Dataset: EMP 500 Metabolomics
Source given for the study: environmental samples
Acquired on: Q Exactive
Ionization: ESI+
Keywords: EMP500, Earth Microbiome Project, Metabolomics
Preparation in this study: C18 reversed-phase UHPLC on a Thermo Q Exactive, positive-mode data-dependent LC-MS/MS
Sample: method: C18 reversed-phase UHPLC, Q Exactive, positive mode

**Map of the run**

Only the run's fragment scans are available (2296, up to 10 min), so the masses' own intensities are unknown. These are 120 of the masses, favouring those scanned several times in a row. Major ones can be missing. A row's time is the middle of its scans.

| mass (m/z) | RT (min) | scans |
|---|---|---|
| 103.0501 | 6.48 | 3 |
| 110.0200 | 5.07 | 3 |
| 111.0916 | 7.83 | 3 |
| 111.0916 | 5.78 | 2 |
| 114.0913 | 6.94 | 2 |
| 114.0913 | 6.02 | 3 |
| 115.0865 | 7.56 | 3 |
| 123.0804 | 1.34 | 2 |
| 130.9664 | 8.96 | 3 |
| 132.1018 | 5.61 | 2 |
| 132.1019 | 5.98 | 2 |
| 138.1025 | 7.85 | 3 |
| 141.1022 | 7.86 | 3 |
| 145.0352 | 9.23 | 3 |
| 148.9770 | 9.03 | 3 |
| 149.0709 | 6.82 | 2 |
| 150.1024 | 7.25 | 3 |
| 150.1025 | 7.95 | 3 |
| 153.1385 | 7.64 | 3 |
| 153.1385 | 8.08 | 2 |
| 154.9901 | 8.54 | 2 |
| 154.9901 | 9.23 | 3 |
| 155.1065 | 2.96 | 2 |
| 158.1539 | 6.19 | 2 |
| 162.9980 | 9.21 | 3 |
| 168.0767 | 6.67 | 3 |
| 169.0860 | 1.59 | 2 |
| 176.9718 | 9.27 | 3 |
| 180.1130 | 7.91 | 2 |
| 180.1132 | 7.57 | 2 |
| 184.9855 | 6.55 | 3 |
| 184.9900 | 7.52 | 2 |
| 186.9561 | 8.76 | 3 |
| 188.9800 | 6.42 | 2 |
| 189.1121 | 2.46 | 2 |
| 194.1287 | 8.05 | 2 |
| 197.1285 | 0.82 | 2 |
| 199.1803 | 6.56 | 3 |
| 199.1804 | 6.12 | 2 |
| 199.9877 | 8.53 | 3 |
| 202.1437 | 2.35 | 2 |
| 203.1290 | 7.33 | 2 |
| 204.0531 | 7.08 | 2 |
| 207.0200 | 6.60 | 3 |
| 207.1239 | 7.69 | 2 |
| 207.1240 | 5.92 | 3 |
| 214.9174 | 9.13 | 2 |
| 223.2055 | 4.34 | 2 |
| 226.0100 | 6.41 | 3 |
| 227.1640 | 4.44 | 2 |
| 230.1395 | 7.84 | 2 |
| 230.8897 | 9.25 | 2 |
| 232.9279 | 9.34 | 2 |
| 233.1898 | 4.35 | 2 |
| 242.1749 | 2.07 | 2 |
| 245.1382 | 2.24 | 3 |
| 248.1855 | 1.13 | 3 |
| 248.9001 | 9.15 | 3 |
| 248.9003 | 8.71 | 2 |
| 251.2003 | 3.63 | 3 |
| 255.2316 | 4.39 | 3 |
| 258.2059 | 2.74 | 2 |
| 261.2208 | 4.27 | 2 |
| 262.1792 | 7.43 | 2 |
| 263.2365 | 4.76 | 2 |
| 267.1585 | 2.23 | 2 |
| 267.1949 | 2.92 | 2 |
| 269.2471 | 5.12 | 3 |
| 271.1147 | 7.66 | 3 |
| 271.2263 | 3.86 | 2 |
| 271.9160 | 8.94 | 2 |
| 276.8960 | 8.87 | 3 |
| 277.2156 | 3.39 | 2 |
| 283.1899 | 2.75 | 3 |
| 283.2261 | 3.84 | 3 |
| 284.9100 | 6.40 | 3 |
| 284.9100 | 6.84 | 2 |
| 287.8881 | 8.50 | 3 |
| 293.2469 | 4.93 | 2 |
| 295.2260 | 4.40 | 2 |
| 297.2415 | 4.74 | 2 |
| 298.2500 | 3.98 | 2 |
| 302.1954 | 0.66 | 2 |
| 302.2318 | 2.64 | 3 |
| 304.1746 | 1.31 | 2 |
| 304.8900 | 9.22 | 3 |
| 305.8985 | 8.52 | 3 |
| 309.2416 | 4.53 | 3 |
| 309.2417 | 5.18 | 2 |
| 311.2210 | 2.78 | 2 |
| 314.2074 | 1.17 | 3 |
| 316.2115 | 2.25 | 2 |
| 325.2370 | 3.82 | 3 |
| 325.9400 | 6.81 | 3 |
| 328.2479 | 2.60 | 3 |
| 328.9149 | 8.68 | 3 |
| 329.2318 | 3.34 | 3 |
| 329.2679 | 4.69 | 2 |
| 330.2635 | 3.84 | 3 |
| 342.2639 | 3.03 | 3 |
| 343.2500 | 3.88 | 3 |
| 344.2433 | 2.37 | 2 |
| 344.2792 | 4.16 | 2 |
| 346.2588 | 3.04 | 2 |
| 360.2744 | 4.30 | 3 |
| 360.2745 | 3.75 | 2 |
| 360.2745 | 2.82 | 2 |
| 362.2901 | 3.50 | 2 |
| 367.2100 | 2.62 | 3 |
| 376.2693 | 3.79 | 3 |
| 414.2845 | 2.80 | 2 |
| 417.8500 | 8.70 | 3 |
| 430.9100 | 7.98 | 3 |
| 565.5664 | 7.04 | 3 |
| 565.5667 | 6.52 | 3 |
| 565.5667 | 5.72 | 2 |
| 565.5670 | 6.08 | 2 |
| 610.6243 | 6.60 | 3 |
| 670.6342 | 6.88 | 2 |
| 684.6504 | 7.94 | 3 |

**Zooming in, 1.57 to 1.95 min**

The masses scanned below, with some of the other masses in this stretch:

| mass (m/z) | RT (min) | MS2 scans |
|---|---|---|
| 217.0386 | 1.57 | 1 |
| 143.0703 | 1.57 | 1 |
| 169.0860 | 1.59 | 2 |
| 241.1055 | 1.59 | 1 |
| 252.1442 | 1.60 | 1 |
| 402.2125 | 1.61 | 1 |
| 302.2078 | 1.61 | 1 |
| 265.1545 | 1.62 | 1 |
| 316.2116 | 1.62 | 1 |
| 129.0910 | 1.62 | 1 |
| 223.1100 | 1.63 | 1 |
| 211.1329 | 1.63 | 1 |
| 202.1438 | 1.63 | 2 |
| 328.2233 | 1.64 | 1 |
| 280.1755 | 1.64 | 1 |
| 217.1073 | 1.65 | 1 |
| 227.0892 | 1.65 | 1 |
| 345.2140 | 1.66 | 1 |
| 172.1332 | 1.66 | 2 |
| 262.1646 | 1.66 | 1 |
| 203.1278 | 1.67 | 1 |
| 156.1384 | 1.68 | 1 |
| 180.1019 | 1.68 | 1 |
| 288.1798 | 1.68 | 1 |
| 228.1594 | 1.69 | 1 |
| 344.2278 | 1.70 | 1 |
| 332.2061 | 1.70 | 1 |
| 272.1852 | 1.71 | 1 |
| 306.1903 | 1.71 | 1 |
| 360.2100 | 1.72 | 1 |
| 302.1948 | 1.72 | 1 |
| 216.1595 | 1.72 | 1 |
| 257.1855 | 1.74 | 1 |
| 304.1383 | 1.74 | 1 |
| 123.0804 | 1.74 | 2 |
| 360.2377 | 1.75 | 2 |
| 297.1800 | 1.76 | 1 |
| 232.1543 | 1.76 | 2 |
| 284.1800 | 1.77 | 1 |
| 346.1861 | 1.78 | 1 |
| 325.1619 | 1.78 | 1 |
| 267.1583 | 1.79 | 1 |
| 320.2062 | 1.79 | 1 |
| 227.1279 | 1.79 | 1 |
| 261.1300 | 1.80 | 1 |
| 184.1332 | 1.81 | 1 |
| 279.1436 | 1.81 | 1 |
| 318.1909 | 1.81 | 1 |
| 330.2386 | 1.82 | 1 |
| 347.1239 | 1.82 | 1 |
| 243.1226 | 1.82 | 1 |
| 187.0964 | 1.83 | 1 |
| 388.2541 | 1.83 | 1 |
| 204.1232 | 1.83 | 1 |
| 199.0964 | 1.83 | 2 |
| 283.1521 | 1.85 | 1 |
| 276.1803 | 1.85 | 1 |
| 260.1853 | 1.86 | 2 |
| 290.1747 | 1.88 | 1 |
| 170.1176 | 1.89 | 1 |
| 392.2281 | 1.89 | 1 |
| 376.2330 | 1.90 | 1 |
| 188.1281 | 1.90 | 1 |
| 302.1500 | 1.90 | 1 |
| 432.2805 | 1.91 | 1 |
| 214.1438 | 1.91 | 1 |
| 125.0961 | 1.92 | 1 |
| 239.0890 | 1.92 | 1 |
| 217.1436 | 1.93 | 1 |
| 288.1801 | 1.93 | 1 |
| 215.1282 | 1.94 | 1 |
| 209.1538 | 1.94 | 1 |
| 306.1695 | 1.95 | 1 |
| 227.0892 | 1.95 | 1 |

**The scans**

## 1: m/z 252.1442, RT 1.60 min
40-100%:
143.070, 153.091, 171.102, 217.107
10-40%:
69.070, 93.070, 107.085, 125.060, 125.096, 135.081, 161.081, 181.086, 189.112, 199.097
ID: Ion formula probably C10H22NO6+. (p = 0.70).
Peaks: 69.070: C5H9+; 93.070: C7H9+; 107.085: C8H11+; 125.060: C7H9O2+; 125.096: C8H13O+; 135.081: C9H11O+; 143.070: C7H11O3+; 153.091: C9H13O2+; 161.081: C7H13O4+ loss of C3H9NO2; 171.102: C9H15O3+; 181.086: C10H13O3+; 189.112: C9H17O4+ loss of CH5NO2; 199.097: C10H15O4+ loss of 2 H2O + NH3; 217.107: C10H17O5+ loss of H2O + NH3

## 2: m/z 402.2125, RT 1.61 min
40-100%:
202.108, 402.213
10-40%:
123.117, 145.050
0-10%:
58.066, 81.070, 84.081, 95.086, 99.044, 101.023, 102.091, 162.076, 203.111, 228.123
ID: Ion C19H32NO8+, likely [M+H]+ of C19H31NO8; structure open. (p = 0.98).
Peaks: 81.070: C6H9+; 84.081: C5H10N+; 102.091: C5H12NO+; 123.117: C9H15+; 145.050: C6H9O4+; 162.076: C6H12NO4+; 202.108: C9H16NO4+; 402.213: C19H32NO8+ precursor
Ranked candidates for C19H31NO8 [M+H]+: CC1(C)CC(OC(=O)CCC(=O)O)CC(C)(C)N1CCOC(=O)CCC(=O)O (in silico): 22%; none of these: 78%

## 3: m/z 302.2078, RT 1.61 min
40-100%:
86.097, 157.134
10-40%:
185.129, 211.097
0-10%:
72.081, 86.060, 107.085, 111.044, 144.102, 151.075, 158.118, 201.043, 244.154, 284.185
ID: Tentatively Ala-Ile-Val, CCC(C)C(NC(=O)C(C)N)C(=O)NC(C(=O)O)C(C)C or a related isomer (C14H27N3O4, [M+H]+). (p = 0.53).
Peaks: 72.081: C4H10N+; 86.060: C4H8NO+; 86.097: C5H12N+; 107.085: C8H11+; 111.044: C6H7O2+; 144.102: C7H14NO2+; 151.075: C9H11O2+; 157.134: C8H17N2O+; 158.118: C8H16NO2+; 185.129: C9H17N2O2+; 244.154: C12H22NO4+ loss of C2H6N2

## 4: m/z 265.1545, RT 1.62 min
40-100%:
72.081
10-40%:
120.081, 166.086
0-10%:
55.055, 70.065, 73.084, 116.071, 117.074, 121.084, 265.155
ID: [M+H]+ of C14H20N2O3; probably Valylphenylalanine, CC(C)C(N)C(=O)NC(Cc1ccccc1)C(=O)O or a near isomer. (p = 0.76). Likely class: Carboxylic acids and derivatives.
Peaks: 55.055: C4H7+; 72.081: C4H10N+; 116.071: C5H10NO2+; 120.081: C8H10N+; 166.086: C9H12NO2+ loss of C5H9NO; 265.155: C14H21N2O3+ precursor

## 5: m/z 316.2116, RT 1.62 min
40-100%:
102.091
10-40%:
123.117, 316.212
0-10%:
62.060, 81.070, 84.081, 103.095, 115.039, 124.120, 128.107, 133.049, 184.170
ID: Ion C16H30NO5+, likely [M+H]+ of C16H29NO5; structure open. (p = 0.92). Likely class: Fatty Acyls.
Peaks: 62.060: C2H8NO+; 81.070: C6H9+; 102.091: C5H12NO+; 115.039: C5H7O3+; 123.117: C9H15+; 316.212: C16H30NO5+ precursor
Ranked candidates for C16H29NO5 [M+H]+: COC(=O)CCC(=O)OCCN1C(C)(C)CC(O)CC1(C)C: 11%; CC1(C)CC(OC(=O)CCCC(=O)O)CC(C)(C)N1CCO (in silico): 3%; COC(=O)CCC(=O)OC1CC(C)(C)N(CCO)C(C)(C)C1 (in silico): 3%; none of these: 83%

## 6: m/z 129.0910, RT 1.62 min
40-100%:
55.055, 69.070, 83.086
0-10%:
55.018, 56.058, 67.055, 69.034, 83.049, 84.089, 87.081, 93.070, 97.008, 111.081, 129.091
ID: Ion C7H13O2+, likely [M+H]+ of C7H12O2; structure open. (p = 0.94).
Peaks: 55.018: C3H3O+ loss of C4H10O; 55.055: C4H7+ loss of C3H6O2; 69.070: C5H9+ loss of C2H4O2; 83.086: C6H11+ loss of CH2O2; 111.081: C7H11O+ loss of H2O; 129.091: C7H13O2+ precursor
Ranked candidates for C7H12O2 [M+H]+: CCC1CCCC(=O)O1: 4%; 4-butan-2-yloxetan-2-one, CCC(C)C1CC(=O)O1: 4%; CC1CCC(=O)OC1C: 4%; none of these: 88%

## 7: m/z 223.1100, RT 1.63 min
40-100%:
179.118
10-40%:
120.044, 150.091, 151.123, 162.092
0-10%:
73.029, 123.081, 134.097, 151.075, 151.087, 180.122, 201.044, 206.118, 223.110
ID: No confident match or formula.

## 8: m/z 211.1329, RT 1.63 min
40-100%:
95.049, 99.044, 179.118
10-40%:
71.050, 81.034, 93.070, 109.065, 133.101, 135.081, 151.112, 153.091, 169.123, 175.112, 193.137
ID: The ion is C12H19O3+. (p = 1.00).
Peaks: 71.050: C4H7O+; 81.034: C5H5O+; 93.070: C7H9+; 95.049: C6H7O+; 99.044: C5H7O2+; 109.065: C7H9O+; 133.101: C10H13+ loss of C2H6O3; 135.081: C9H11O+ loss of C3H8O2; 151.112: C10H15O+ loss of C2H4O2; 153.091: C9H13O2+ loss of C3H6O; 169.123: C10H17O2+ loss of C2H2O; 175.112: C12H15O+ loss of 2 H2O

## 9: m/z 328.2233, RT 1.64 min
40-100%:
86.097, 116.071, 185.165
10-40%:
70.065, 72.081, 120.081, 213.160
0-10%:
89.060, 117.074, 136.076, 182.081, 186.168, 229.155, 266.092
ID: Ion C16H30N3O4+, likely [M+H]+ of C16H29N3O4; structure open. (p = 0.98). Likely class: Carboxylic acids and derivatives.
Peaks: 70.065: C4H8N+; 72.081: C4H10N+; 86.097: C5H12N+; 116.071: C5H10NO2+; 120.081: C8H10N+; 185.165: C10H21N2O+; 213.160: C11H21N2O2+
Ranked candidates for C16H29N3O4 [M+H]+: Ile-Val-Pro, CCC(C)C(N)C(=O)NC(C(=O)N1CCCC1C(=O)O)C(C)C: 10%; Val-Ile-Pro, CCC(C)C(NC(=O)C(N)C(C)C)C(=O)N1CCCC1C(=O)O: 8%; Leu-Val-Pro, CC(C)CC(N)C(=O)NC(C(=O)N1CCCC1C(=O)O)C(C)C: 6%; Val-Leu-Pro, CC(C)CC(NC(=O)C(N)C(C)C)C(=O)N1CCCC1C(=O)O: 4%; none of these: 72%

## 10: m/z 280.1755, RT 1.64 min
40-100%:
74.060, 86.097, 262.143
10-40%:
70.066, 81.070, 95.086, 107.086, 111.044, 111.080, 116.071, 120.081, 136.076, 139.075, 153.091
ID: Ion formula probably C12H26NO6+. Another ion of the same compound would help confirm this. (p = 0.90).
Peaks: 70.066: C4H8N+; 74.060: C3H8NO+; 81.070: C6H9+; 86.097: C5H12N+; 95.086: C7H11+; 107.086: C8H11+; 111.044: C6H7O2+; 111.080: C7H11O+; 116.071: C5H10NO2+; 120.081: C8H10N+; 136.076: C8H10NO+; 139.075: C8H11O2+; 153.091: C9H13O2+

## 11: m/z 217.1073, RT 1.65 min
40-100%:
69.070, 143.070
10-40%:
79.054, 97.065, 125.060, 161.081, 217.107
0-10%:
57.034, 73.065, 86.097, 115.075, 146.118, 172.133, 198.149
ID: Ion formula probably C10H17O5+. (p = 0.59).
Peaks: 57.034: C3H5O+; 69.070: C5H9+; 73.065: C4H9O+; 79.054: C6H7+; 97.065: C6H9O+; 115.075: C6H11O2+; 125.060: C7H9O2+ loss of C3H8O3; 143.070: C7H11O3+ loss of C3H6O2; 161.081: C7H13O4+ loss of C3H4O; 217.107: C10H17O5+ precursor

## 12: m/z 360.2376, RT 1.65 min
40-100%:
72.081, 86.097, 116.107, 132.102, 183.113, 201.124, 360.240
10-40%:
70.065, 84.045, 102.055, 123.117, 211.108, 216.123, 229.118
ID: Ion C18H34NO6+, likely [M+H]+ of C18H33NO6; structure open. This scan alone may not settle the call. (p = 0.87).
Peaks: 70.065: C4H8N+; 72.081: C4H10N+; 84.045: C4H6NO+; 86.097: C5H12N+; 102.055: C4H8NO2+; 116.107: C6H14NO+; 123.117: C9H15+; 132.102: C6H14NO2+; 216.123: C10H18NO4+; 360.240: C18H34NO6+ precursor

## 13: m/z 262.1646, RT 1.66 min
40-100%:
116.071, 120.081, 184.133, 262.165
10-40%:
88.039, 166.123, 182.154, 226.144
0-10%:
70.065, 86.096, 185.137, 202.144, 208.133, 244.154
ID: Ion C12H24NO5+, likely [M+H]+ of C12H23NO5; structure open. (p = 0.99).
Peaks: 70.065: C4H8N+; 86.096: C5H12N+; 88.039: C3H6NO2+; 116.071: C5H10NO2+; 120.081: C8H10N+; 166.123: C10H16NO+; 182.154: C11H20NO+ loss of CH4O4; 184.133: C10H18NO2+ loss of C2H6O3; 202.144: C10H20NO3+ loss of C2H4O2; 208.133: C12H18NO2+ loss of 3 H2O; 226.144: C12H20NO3+ loss of 2 H2O; 244.154: C12H22NO4+ loss of H2O; 262.165: C12H24NO5+ precursor

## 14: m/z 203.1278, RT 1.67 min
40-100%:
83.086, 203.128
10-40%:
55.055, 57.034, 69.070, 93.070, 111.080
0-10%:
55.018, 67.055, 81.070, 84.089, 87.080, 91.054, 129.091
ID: The ion is C10H19O4+. (p = 1.00).
Peaks: 55.018: C3H3O+; 55.055: C4H7+; 57.034: C3H5O+; 67.055: C5H7+; 69.070: C5H9+; 83.086: C6H11+; 93.070: C7H9+; 111.080: C7H11O+ loss of C3H8O3; 129.091: C7H13O2+ loss of C3H6O2; 203.128: C10H19O4+ precursor
Ranked candidates: O=C(CCCCCCO)OCC(O)CO as [M+H-H2O]+ (in silico): 11%; 2,3-dihydroxypropyl hept-4-enoate, CCC=CCCC(=O)OCC(O)CO as [M+H]+: 4%; none of these: 85%

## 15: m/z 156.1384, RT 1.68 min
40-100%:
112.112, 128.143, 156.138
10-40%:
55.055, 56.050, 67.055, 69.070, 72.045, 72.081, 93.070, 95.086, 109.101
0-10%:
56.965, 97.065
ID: The ion is C9H18NO+. (p = 0.98).
Peaks: 55.055: C4H7+; 56.050: C3H6N+; 67.055: C5H7+ loss of C4H11NO; 69.070: C5H9+ loss of C4H9NO; 72.045: C3H6NO+ loss of C6H12; 72.081: C4H10N+ loss of C5H8O; 93.070: C7H9+; 95.086: C7H11+ loss of C2H7NO; 97.065: C6H9O+ loss of C3H9N; 109.101: C8H13+ loss of CH5NO; 112.112: C7H14N+ loss of C2H4O; 128.143: C8H18N+ loss of CO; 156.138: C9H18NO+ precursor

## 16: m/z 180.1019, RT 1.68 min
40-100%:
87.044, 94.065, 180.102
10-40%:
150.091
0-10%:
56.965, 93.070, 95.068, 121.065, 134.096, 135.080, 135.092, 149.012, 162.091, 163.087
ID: The ion is C10H14NO2+. (p = 1.00).
Peaks: 87.044: C4H7O2+ loss of C6H7N; 94.065: C6H8N+ loss of C4H6O2; 135.080: C9H11O+ loss of CH3NO; 150.091: C9H12NO+ loss of CH2O; 180.102: C10H14NO2+ precursor

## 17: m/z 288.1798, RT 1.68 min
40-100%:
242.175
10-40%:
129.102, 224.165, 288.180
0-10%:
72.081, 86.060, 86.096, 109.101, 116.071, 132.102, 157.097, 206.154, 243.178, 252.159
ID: Ion C14H26NO5+, likely [M+H]+ of C14H25NO5; structure open. (p = 0.96).
Peaks: 72.081: C4H10N+; 86.060: C4H8NO+; 86.096: C5H12N+; 206.154: C13H20NO+; 224.165: C13H22NO2+ loss of CH2O2 + H2O; 242.175: C13H24NO3+ loss of CH2O2; 288.180: C14H26NO5+ precursor

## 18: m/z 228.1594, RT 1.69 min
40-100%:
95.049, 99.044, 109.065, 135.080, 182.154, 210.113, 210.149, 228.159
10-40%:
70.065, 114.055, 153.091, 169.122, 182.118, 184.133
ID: The ion is C12H22NO3+. (p = 1.00).
Peaks: 70.065: C4H8N+; 95.049: C6H7O+; 99.044: C5H7O2+; 109.065: C7H9O+; 114.055: C5H8NO2+; 135.080: C9H11O+; 153.091: C9H13O2+ loss of C3H9NO; 169.122: C10H17O2+ loss of C2H5NO; 182.118: C10H16NO2+ loss of C2H6O; 182.154: C11H20NO+ loss of CH2O2; 184.133: C10H18NO2+ loss of C2H4O; 210.149: C12H20NO2+ loss of H2O; 228.159: C12H22NO3+ precursor

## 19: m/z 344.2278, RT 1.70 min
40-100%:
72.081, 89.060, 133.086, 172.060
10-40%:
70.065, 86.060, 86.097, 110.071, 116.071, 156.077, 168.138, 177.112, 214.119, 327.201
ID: The ion is C14H34NO8+. (p = 1.00). Likely class: Organooxygen compounds.
Peaks: 89.060: C4H9O2+; 133.086: C6H13O3+; 168.138: C10H18NO+; 172.060: C7H10NO4+; 177.112: C8H17O4+; 327.201: C14H31O8+ loss of NH3

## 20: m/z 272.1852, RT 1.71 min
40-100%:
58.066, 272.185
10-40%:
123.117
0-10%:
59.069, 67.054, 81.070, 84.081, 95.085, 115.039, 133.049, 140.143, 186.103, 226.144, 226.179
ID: Ion C14H26NO4+, likely [M+H]+ of C14H25NO4; structure open. (p = 0.98). Likely class: Fatty Acyls.
Peaks: 58.066: C3H8N+; 81.070: C6H9+; 84.081: C5H10N+; 115.039: C5H7O3+; 123.117: C9H15+; 140.143: C9H18N+; 272.185: C14H26NO4+ precursor
Ranked candidates for C14H25NO4 [M+H]+: COC(=O)CCC(=O)OC1CC(C)(C)NC(C)(C)C1: 25%; CC1(C)CC(OC(=O)CCCC(=O)O)CC(C)(C)N1: 23%; CC(CC(=O)OC1CC(C)(C)NC(C)(C)C1)C(=O)O: 4%; none of these: 48%

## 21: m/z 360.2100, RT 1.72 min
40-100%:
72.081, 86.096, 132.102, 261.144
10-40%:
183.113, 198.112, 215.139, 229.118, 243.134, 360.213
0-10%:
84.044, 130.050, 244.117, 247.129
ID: Ion C16H30N3O6+, likely [M+H]+ of C16H29N3O6; structure open. (p = 0.97). Likely class: Carboxylic acids and derivatives.
Peaks: 72.081: C4H10N+; 84.044: C4H6NO+; 86.096: C5H12N+; 130.050: C5H8NO3+; 132.102: C6H14NO2+; 183.113: C9H15N2O2+; 198.112: C10H16NO3+; 215.139: C10H19N2O3+; 229.118: C10H17N2O4+; 243.134: C11H19N2O4+; 244.117: C11H18NO5+; 247.129: C10H19N2O5+; 261.144: C11H21N2O5+ loss of C5H9NO; 360.213: C16H30N3O6+ precursor

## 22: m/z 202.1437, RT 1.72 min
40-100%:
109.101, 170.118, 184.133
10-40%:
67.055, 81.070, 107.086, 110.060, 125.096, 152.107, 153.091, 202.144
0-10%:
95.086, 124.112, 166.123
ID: The ion is C10H20NO3+. (p = 0.99).
Peaks: 67.055: C5H7+; 81.070: C6H9+; 95.086: C7H11+; 107.086: C8H11+; 109.101: C8H13+ loss of C2H7NO3; 110.060: C6H8NO+; 124.112: C8H14N+ loss of C2H6O3; 125.096: C8H13O+ loss of C2H7NO2; 152.107: C9H14NO+; 153.091: C9H13O2+; 166.123: C10H16NO+ loss of 2 H2O; 170.118: C9H16NO2+ loss of CH4O; 184.133: C10H18NO2+ loss of H2O; 202.144: C10H20NO3+ precursor

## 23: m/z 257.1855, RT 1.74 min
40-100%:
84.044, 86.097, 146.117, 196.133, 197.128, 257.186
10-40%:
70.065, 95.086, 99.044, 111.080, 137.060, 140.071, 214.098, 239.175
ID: A weak lead: FA 8:1 amide of ornithine, C13H24N2O3, [M+H]+. (p = 0.55).
Peaks: 70.065: C4H8N+; 84.044: C4H6NO+; 86.097: C5H12N+; 95.086: C7H11+; 99.044: C5H7O2+; 111.080: C7H11O+; 137.060: C8H9O2+; 140.071: C7H10NO2+; 146.117: C7H16NO2+; 196.133: C11H18NO2+ loss of C2H7NO; 197.128: C10H17N2O2+ loss of C3H8O; 239.175: C13H23N2O2+ loss of H2O; 257.186: C13H25N2O3+ precursor

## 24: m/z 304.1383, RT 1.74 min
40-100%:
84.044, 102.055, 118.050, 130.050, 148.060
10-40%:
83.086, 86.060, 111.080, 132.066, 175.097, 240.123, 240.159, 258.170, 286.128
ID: Ion C13H22NO7+, likely [M+H]+ of C13H21NO7; structure open. (p = 0.96).
Peaks: 83.086: C6H11+; 84.044: C4H6NO+; 86.060: C4H8NO+; 102.055: C4H8NO2+; 111.080: C7H11O+; 118.050: C4H8NO3+; 130.050: C5H8NO3+; 132.066: C5H10NO3+; 148.060: C5H10NO4+; 175.097: C8H15O4+; 240.123: C12H18NO4+ loss of CH2O2 + H2O; 286.128: C13H20NO6+ loss of H2O
Ranked candidates for C13H21NO7 [M+H]+: O=C(O)CCCCCCC(=O)NC(CCC(=O)O)C(=O)O (in silico): 18%; none of these: 82%

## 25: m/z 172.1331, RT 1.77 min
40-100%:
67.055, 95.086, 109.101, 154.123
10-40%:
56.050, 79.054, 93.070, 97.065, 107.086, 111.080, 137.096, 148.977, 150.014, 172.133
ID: The ion is C9H18NO2+. May be an in-source fragment. (p = 0.99).
Peaks: 67.055: C5H7+; 79.054: C6H7+; 93.070: C7H9+; 95.086: C7H11+ loss of C2H7NO2; 97.065: C6H9O+ loss of C3H9NO; 107.086: C8H11+; 109.101: C8H13+ loss of CH5NO2; 111.080: C7H11O+ loss of C2H7NO; 137.096: C9H13O+ loss of H2O + NH3; 154.123: C9H16NO+ loss of H2O; 172.133: C9H18NO2+ precursor

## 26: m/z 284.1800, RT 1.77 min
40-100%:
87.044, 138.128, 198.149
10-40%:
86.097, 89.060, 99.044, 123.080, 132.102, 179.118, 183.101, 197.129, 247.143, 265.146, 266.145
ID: Low-mass fragments fit 138.128 C9H16N+, 123.080 C8H11O+, 89.060 C4H9O2+, 86.097 C5H12N+. Often a marker: 86.097 (leucine or isoleucine immonium); isomers are possible.

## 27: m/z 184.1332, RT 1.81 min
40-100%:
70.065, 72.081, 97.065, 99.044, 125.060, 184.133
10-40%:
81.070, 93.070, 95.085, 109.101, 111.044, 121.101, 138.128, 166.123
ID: The ion is C10H18NO2+. (p = 1.00).
Peaks: 81.070: C6H9+; 93.070: C7H9+ loss of C3H9NO2; 95.085: C7H11+ loss of C3H7NO2; 97.065: C6H9O+ loss of C4H9NO; 99.044: C5H7O2+ loss of C5H11N; 109.101: C8H13+ loss of C2H5NO2; 111.044: C6H7O2+ loss of C4H11N; 125.060: C7H9O2+ loss of C3H9N; 166.123: C10H16NO+ loss of H2O; 184.133: C10H18NO2+ precursor

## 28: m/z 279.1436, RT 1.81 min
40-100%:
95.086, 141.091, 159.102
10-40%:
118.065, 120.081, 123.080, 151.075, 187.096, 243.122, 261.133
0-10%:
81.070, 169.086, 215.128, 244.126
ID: Level 4: C12H23O7+.
Peaks: 81.070: C6H9+; 95.086: C7H11+; 123.080: C8H11O+; 141.091: C8H13O2+; 151.075: C9H11O2+; 159.102: C8H15O3+; 169.086: C9H13O3+; 187.096: C9H15O4+ loss of C3H8O3; 215.128: C11H19O4+ loss of CH2O2 + H2O; 243.122: C12H19O5+ loss of 2 H2O; 261.133: C12H21O6+ loss of H2O

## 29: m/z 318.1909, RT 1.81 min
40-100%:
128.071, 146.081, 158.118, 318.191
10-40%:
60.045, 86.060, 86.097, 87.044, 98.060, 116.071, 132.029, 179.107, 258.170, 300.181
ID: Ion C15H28NO6+, likely [M+H]+ of C15H27NO6; structure open. (p = 0.82).
Peaks: 60.045: C2H6NO+; 86.060: C4H8NO+; 86.097: C5H12N+; 87.044: C4H7O2+; 98.060: C5H8NO+; 116.071: C5H10NO2+; 128.071: C6H10NO2+; 132.029: C4H6NO4+; 146.081: C6H12NO3+; 158.118: C8H16NO2+; 258.170: C13H24NO4+ loss of C2H4O2; 300.181: C15H26NO5+ loss of H2O; 318.191: C15H28NO6+ precursor

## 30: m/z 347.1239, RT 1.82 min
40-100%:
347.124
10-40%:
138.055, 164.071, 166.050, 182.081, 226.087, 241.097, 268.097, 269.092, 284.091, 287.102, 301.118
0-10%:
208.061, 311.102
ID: Ion C17H19N2O6+, likely [M+H]+ of C17H18N2O6; structure open. (p = 0.79).
Peaks: 138.055: C7H8NO2+; 164.071: C9H10NO2+; 166.050: C8H8NO3+; 182.081: C9H12NO3+; 208.061: C10H10NO4+; 226.087: C14H12NO2+; 241.097: C14H13N2O2+; 268.097: C16H14NO3+ loss of CH5NO3; 269.092: C15H13N2O3+ loss of C2H6O3; 284.091: C16H14NO4+ loss of CH5NO2; 287.102: C15H15N2O4+ loss of C2H4O2; 301.118: C16H17N2O4+ loss of CH2O2; 311.102: C17H15N2O4+ loss of 2 H2O; 347.124: C17H19N2O6+ precursor

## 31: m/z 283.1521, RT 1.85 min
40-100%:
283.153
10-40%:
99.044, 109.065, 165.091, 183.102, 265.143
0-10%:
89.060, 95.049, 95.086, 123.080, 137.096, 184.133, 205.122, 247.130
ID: The ion is C15H23O5+. Another ion of the same compound would help confirm this. (p = 0.95).
Peaks: 89.060: C4H9O2+; 95.049: C6H7O+; 95.086: C7H11+; 99.044: C5H7O2+; 109.065: C7H9O+; 123.080: C8H11O+; 137.096: C9H13O+; 165.091: C10H13O2+; 183.102: C10H15O3+; 205.122: C13H17O2+ loss of C2H6O3; 265.143: C15H21O4+ loss of H2O; 283.153: C15H23O5+ precursor

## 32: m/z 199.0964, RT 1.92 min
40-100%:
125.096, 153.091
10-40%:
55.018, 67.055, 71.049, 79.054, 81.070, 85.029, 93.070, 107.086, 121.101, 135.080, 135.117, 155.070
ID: The ion is C10H15O4+. (p = 1.00).
Peaks: 55.018: C3H3O+; 67.055: C5H7+; 71.049: C4H7O+; 79.054: C6H7+; 81.070: C6H9+; 85.029: C4H5O2+; 93.070: C7H9+; 107.086: C8H11+ loss of C2H4O4; 125.096: C8H13O+ loss of C2H2O3; 135.080: C9H11O+ loss of CH2O2 + H2O; 153.091: C9H13O2+ loss of CH2O2; 155.070: C8H11O3+ loss of C2H4O

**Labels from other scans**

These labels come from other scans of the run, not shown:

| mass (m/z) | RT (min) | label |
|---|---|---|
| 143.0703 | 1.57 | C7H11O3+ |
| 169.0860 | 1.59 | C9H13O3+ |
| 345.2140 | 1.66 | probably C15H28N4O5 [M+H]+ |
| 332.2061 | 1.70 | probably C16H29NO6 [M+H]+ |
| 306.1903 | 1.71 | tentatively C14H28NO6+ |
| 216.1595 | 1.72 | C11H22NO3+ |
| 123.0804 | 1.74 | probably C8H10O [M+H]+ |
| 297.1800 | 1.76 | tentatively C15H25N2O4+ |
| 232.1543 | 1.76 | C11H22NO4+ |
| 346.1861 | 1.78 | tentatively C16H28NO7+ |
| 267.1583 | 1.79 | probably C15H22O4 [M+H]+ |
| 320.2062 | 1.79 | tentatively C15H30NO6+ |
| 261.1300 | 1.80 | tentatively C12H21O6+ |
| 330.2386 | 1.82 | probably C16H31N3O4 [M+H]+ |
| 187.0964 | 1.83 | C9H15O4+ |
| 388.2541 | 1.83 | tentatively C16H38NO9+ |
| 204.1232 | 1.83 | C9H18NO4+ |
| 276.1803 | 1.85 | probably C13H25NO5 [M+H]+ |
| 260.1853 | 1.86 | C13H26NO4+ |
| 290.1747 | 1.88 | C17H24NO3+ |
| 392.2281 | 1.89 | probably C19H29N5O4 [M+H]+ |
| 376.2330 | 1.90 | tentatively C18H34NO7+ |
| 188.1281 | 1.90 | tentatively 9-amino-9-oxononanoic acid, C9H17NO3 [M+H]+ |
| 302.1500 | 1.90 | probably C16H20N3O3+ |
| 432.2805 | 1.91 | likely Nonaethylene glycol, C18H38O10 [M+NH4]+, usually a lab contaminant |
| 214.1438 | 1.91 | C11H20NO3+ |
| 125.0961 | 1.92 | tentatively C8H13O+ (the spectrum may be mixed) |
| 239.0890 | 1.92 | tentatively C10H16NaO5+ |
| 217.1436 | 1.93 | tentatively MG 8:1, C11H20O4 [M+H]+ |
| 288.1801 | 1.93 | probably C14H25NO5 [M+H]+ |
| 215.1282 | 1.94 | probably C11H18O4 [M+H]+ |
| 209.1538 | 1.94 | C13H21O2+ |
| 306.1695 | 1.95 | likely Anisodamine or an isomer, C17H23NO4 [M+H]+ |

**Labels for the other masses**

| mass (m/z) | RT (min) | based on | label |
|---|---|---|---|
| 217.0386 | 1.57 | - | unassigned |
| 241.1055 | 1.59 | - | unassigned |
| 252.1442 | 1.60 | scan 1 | tentatively C10H22NO6+ |
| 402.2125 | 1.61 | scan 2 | probably C19H31NO8 [M+H]+ |
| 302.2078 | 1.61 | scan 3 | tentatively Ala-Ile-Val or an isomer, C14H27N3O4 [M+H]+ |
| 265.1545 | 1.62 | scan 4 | likely Valylphenylalanine or an isomer, C14H20N2O3 [M+H]+ |
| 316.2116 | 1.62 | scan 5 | probably C16H29NO5 [M+H]+, in a PEG-type series, so probably a contaminant |
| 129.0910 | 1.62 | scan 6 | probably C7H12O2 [M+H]+ |
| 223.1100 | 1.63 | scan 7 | unassigned |
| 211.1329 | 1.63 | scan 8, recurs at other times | C12H19O3+ (perhaps background, or a peak's tail) |
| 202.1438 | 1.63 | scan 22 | C10H20NO3+ |
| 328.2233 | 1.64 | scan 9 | probably C16H29N3O4 [M+H]+ |
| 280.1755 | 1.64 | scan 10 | tentatively C12H26NO6+ |
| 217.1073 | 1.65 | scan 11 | tentatively C10H17O5+ |
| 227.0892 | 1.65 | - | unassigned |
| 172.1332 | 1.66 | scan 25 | C9H18NO2+ |
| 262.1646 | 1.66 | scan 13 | probably C12H23NO5 [M+H]+ |
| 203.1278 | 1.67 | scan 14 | C10H19O4+ |
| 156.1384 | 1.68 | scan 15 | C9H18NO+ |
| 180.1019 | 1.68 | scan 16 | C10H14NO2+ |
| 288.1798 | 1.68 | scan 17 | probably C14H25NO5 [M+H]+ |
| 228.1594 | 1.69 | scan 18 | C12H22NO3+, in a PEG-type series, so probably a contaminant |
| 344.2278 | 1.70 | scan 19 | C14H34NO8+ |
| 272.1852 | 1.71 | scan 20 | probably C14H25NO4 [M+H]+, in a PEG-type series, so probably a contaminant |
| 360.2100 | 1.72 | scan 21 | probably C16H29N3O6 [M+H]+ |
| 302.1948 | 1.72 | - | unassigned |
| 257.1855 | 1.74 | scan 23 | tentatively FA 8:1 amide of ornithine, C13H24N2O3 [M+H]+ |
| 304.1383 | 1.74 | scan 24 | probably C13H21NO7 [M+H]+ |
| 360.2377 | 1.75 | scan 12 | probably C18H33NO6 [M+H]+, in a PEG-type series, so probably a contaminant |
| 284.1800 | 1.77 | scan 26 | unassigned |
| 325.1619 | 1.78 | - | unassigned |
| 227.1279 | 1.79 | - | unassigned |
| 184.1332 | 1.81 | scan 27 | C10H18NO2+, in a PEG-type series, so probably a contaminant |
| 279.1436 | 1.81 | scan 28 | C12H23O7+ |
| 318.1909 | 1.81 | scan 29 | probably C15H27NO6 [M+H]+ |
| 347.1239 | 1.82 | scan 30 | probably C17H18N2O6 [M+H]+ |
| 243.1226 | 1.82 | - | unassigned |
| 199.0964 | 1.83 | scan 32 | C10H15O4+ |
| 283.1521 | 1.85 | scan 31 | probably C15H23O5+ |
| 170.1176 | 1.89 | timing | probably [M+H-H2O]+ of the molecule that gives 188.1281 (tentatively 9-amino-9-oxononanoic acid) |
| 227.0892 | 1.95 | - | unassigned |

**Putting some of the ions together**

- At 1.90 min, 2 masses probably come from one molecule, tentatively 9-amino-9-oxononanoic acid (C9H17NO3): 188.1281 [M+H]+ and 170.1176 [M+H-H2O]+.